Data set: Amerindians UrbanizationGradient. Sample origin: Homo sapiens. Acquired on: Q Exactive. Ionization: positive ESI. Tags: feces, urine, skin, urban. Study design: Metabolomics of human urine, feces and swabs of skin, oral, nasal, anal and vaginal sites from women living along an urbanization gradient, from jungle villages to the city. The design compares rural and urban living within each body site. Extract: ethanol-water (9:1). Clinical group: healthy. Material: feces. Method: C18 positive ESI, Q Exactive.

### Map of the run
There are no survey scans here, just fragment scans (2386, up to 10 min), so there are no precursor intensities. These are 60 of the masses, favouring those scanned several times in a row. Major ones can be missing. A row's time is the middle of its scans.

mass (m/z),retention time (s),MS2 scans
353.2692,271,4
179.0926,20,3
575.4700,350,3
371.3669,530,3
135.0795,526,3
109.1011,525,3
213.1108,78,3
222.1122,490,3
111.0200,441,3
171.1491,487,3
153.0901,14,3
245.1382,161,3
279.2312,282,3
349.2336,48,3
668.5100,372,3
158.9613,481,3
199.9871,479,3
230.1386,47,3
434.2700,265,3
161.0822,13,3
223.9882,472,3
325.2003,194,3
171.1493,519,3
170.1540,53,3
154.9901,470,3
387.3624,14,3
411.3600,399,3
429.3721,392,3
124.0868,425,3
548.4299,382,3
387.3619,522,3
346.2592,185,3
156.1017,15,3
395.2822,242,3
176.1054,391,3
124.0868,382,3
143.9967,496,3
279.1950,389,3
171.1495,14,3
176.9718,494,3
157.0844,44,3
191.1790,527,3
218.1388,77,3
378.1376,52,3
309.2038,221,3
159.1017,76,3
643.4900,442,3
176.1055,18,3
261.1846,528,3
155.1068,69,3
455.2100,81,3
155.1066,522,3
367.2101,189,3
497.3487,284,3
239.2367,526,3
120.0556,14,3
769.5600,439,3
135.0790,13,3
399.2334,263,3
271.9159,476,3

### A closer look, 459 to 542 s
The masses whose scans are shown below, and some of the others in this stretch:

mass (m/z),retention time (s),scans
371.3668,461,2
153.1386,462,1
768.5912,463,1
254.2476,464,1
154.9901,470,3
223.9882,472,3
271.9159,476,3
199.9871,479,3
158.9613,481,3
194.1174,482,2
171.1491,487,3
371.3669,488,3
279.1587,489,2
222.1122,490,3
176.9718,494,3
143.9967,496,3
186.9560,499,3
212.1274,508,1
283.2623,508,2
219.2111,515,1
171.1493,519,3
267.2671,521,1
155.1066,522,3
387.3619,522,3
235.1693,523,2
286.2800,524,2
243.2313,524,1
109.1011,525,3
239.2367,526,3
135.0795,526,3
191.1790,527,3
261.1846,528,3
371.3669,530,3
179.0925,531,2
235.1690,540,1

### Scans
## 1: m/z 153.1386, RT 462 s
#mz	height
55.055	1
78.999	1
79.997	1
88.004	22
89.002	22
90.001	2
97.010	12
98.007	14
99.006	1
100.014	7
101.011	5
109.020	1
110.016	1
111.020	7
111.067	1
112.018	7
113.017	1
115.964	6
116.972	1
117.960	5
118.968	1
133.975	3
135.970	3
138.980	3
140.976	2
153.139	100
Best ion formula, uncertain: C9H17N2+. This scan alone may not settle the call.

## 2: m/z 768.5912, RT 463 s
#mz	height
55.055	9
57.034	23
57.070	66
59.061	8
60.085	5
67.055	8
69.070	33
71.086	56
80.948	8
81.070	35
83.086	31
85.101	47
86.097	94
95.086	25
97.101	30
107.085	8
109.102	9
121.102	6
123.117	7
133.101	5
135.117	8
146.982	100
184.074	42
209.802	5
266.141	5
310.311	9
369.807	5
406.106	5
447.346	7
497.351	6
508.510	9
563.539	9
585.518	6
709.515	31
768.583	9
Best ion formula, uncertain: C42H84NNaO7P+. Class: Glycerophospholipids.
Fragment ions:
55.055: C4H7+
57.034: C3H5O+
57.070: C4H9+
67.055: C5H7+
69.070: C5H9+
71.086: C5H11+
81.070: C6H9+
83.086: C6H11+
85.101: C6H13+
86.097: C5H12N+
95.086: C7H11+
97.101: C7H13+
107.085: C8H11+
109.102: C8H13+
123.117: C9H15+
146.982: C2H5NaO4P+
310.311: C20H40NO+
447.346: C26H48NaO4+
508.510: C33H66NO2+
709.515: C39H75NaO7P+ (C3H9N lost)
768.583: precursor

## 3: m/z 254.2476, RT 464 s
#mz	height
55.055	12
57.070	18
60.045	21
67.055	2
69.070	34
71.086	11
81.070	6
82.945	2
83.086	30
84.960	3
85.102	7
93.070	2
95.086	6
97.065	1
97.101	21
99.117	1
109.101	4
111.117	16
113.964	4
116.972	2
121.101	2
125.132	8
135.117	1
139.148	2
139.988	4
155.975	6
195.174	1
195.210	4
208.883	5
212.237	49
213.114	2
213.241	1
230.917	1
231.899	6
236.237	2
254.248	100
Likely formula C16H31NO ([M+H]+, ion C16H32NO+).
Fragment ions:
55.055: C4H7+
57.070: C4H9+
60.045: C2H6NO+
69.070: C5H9+
71.086: C5H11+
81.070: C6H9+
83.086: C6H11+
85.102: C6H13+
93.070: C7H9+
95.086: C7H11+
97.101: C7H13+
109.101: C8H13+
111.117: C8H15+
125.132: C9H17+
195.210: C14H27+ (C2H5NO lost)
212.237: C14H30N+ (C2H2O lost)
236.237: C16H30N+ (H2O lost)
254.248: precursor

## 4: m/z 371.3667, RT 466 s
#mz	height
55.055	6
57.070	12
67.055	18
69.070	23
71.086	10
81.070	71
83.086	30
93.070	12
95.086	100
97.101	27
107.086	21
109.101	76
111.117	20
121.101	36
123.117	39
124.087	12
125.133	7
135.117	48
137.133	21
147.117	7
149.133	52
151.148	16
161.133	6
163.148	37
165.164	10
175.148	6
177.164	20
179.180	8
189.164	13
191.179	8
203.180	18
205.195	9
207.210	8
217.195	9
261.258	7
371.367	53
Composition C27H47+; not identified further. Class: Steroids and steroid derivatives.
Fragment ions:
55.055: C4H7+
57.070: C4H9+
67.055: C5H7+
69.070: C5H9+
71.086: C5H11+
81.070: C6H9+
83.086: C6H11+
93.070: C7H9+
95.086: C7H11+
97.101: C7H13+
107.086: C8H11+
109.101: C8H13+
111.117: C8H15+
123.117: C9H15+
125.133: C9H17+
137.133: C10H17+
149.133: C11H17+
151.148: C11H19+
161.133: C12H17+
163.148: C12H19+
165.164: C12H21+
175.148: C13H19+
177.164: C13H21+
179.180: C13H23+
189.164: C14H21+
191.179: C14H23+
203.180: C15H23+
205.195: C15H25+
207.210: C15H27+
217.195: C16H25+
261.258: C19H33+
371.367: precursor

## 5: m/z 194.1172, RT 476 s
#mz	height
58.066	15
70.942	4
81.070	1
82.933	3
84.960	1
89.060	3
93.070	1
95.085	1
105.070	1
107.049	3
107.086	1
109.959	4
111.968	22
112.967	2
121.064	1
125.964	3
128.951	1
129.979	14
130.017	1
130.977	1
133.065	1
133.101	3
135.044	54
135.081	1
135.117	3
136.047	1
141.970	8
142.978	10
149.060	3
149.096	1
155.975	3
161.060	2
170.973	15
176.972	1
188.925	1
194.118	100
Composition C11H16NO2+; not identified further.
Fragment ions:
58.066: C3H8N+
107.049: C7H7O+ (C4H9NO lost)
135.044: C8H7O2+ (C3H9N lost)
149.060: C9H9O2+ (C2H7N lost)
194.118: precursor
Structure candidates, most likely first:
0.06 4-[2-(methylamino)propyl]benzoic acid, CNC(C)Cc1ccc(C(=O)O)cc1 as [M+H]+
0.06 3,4-Methylenedioxy-N-methylamphetamine (MDMA), CNC(C)Cc1ccc2c(c1)OCO2 as [M+H]+
0.05 (4-carboxyphenyl)methyl-trimethylazanium, C[N+](C)(C)Cc1ccc(C(=O)O)cc1 as [M]+
0.83 other

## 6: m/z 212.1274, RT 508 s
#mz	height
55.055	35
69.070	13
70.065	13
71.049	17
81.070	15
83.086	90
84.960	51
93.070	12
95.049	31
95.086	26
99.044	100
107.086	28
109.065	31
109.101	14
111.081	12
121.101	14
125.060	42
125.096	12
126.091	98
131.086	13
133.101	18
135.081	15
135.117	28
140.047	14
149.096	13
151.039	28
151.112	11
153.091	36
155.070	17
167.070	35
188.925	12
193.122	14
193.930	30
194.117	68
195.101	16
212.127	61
Composition C11H18NO3+; not identified further.
Fragment ions:
55.055: C4H7+
69.070: C5H9+
70.065: C4H8N+
71.049: C4H7O+
81.070: C6H9+
83.086: C6H11+
93.070: C7H9+
95.049: C6H7O+
95.086: C7H11+
99.044: C5H7O2+
107.086: C8H11+
109.065: C7H9O+
109.101: C8H13+
111.081: C7H11O+
125.060: C7H9O2+ (C4H9NO lost)
126.091: C7H12NO+ (C4H6O2 lost)
131.086: C10H11+
135.081: C9H11O+ (C2H7NO2 lost)
140.047: C7H8O3+•
149.096: C10H13O+ (CH5NO2 lost)
151.112: C10H15O+ (CH3NO2 lost)
153.091: C9H13O2+ (C2H5NO lost)
155.070: C8H11O3+ (C3H7N lost)
167.070: C9H11O3+ (C2H7N lost)
194.117: C11H16NO2+ (H2O lost)
195.101: C11H15O3+ (NH3 lost)
212.127: precursor

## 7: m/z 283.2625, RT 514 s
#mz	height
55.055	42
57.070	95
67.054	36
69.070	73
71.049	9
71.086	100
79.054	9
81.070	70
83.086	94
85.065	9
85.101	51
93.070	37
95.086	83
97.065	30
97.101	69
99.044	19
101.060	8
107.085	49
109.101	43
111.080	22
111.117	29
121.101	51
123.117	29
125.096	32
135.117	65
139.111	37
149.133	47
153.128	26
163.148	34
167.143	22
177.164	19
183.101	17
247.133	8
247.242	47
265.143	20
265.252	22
Composition C18H35O2+; not identified further. Class: Fatty Acyls.
Fragment ions:
55.055: C4H7+
57.070: C4H9+
67.054: C5H7+
69.070: C5H9+
71.049: C4H7O+
71.086: C5H11+
79.054: C6H7+
81.070: C6H9+
83.086: C6H11+
85.065: C5H9O+
85.101: C6H13+
93.070: C7H9+
95.086: C7H11+
97.065: C6H9O+
97.101: C7H13+
99.044: C5H7O2+
101.060: C5H9O2+
107.085: C8H11+
109.101: C8H13+
111.080: C7H11O+
111.117: C8H15+
123.117: C9H15+
139.111: C9H15O+
149.133: C11H17+
153.128: C10H17O+
167.143: C11H19O+
247.242: C18H31+ (2 H2O lost)
265.252: C18H33O+ (H2O lost)

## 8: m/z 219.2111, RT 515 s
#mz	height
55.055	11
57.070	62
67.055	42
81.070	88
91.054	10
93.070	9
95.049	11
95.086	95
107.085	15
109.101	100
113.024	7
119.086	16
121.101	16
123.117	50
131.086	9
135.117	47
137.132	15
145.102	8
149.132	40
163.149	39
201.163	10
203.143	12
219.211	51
Composition C16H27+; not identified further.
Fragment ions:
55.055: C4H7+
57.070: C4H9+
67.055: C5H7+
81.070: C6H9+
91.054: C7H7+
93.070: C7H9+
95.086: C7H11+
107.085: C8H11+
109.101: C8H13+
119.086: C9H11+
123.117: C9H15+ (C7H12 lost)
137.132: C10H17+ (C6H10 lost)
149.132: C11H17+ (C5H10 lost)
163.149: C12H19+ (C4H8 lost)
219.211: precursor

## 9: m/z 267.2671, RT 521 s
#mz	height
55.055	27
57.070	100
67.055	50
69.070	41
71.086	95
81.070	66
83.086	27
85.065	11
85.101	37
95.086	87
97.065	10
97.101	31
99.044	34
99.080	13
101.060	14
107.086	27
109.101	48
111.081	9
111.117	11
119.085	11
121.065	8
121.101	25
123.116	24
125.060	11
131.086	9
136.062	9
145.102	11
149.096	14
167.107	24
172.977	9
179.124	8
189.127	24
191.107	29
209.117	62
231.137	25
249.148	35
Composition C18H35O+; not identified further.
Fragment ions:
55.055: C4H7+
57.070: C4H9+
67.055: C5H7+
69.070: C5H9+
71.086: C5H11+
81.070: C6H9+
83.086: C6H11+
85.065: C5H9O+
85.101: C6H13+
95.086: C7H11+
97.065: C6H9O+
97.101: C7H13+
99.080: C6H11O+
107.086: C8H11+
109.101: C8H13+
111.081: C7H11O+
111.117: C8H15+
123.116: C9H15+

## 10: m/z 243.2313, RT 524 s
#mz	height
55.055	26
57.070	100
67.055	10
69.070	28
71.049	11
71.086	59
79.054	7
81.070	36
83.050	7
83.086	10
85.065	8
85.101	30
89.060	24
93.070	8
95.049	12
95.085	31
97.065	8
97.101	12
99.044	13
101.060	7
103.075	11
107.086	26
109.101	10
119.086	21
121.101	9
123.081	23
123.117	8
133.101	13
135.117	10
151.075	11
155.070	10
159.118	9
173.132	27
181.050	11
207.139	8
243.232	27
Formula C15H30O2, ion [M+H]+. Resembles Pentadecanoic acid (CCCCCCCCCCCCCCC(=O)O) but not peak for peak; possibly an isomer. Branching and double-bond position are not determined by this spectrum. Belongs to Lipids and lipid-like molecules / Fatty Acyls.
Fragment ions:
55.055: C4H7+
57.070: C4H9+
67.055: C5H7+
69.070: C5H9+
71.049: C4H7O+
71.086: C5H11+
79.054: C6H7+
81.070: C6H9+
83.050: C5H7O+
83.086: C6H11+
85.101: C6H13+
93.070: C7H9+
95.085: C7H11+
97.065: C6H9O+
97.101: C7H13+
103.075: C5H11O2+
243.232: precursor

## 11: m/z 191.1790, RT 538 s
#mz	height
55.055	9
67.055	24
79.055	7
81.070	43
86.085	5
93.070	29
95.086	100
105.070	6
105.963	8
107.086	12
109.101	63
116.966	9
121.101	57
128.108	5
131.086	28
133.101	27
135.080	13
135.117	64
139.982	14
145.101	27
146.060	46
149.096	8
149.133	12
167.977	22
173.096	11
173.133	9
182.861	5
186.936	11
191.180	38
Composition C14H23+; not identified further.
Fragment ions:
55.055: C4H7+
67.055: C5H7+
79.055: C6H7+
81.070: C6H9+
93.070: C7H9+ (C7H14 lost)
95.086: C7H11+ (C7H12 lost)
105.070: C8H9+ (C6H14 lost)
107.086: C8H11+ (C6H12 lost)
109.101: C8H13+ (C6H10 lost)
149.133: C11H17+ (C3H6 lost)
191.180: precursor

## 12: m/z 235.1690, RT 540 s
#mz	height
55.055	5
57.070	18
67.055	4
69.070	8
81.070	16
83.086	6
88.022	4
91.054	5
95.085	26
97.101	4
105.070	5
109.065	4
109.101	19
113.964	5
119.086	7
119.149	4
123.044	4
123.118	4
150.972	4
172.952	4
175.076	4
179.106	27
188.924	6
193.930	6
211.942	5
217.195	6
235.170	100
Likely formula C15H22O2 ([M+H]+, ion C15H23O2+).
Fragment ions:
55.055: C4H7+
57.070: C4H9+
67.055: C5H7+
69.070: C5H9+
81.070: C6H9+
83.086: C6H11+
91.054: C7H7+
95.085: C7H11+
97.101: C7H13+
105.070: C8H9+
109.065: C7H9O+
109.101: C8H13+
119.086: C9H11+
123.044: C7H7O2+
123.118: C9H15+
179.106: C11H15O2+ (C4H8 lost)
235.170: precursor

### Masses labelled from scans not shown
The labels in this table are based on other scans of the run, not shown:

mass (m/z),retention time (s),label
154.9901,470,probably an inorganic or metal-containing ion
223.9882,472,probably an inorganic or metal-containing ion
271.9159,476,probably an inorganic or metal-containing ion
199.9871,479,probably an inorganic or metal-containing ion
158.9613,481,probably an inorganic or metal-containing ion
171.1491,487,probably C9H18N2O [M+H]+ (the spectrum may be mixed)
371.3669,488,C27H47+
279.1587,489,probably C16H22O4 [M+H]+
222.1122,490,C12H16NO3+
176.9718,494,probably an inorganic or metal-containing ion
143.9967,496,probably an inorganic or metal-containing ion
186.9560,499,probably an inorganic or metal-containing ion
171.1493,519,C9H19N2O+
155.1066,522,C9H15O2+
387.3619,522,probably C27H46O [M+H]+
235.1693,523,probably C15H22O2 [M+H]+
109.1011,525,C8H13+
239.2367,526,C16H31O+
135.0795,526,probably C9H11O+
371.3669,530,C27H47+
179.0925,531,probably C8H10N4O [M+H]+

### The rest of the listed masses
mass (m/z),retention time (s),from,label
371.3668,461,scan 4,C27H47+
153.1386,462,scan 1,tentatively C9H17N2+
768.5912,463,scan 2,tentatively C42H84NNaO7P+
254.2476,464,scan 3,probably C16H31NO [M+H]+
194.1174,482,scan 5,C11H16NO2+
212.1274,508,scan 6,C11H18NO3+
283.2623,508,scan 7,C18H35O2+
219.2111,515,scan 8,C16H27+
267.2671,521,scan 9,C18H35O+
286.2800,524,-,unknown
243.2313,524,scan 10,"tentatively Pentadecanoic acid or an isomer, C15H30O2 [M+H]+"
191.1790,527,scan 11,C14H23+
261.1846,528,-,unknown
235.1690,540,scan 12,probably C15H22O2 [M+H]+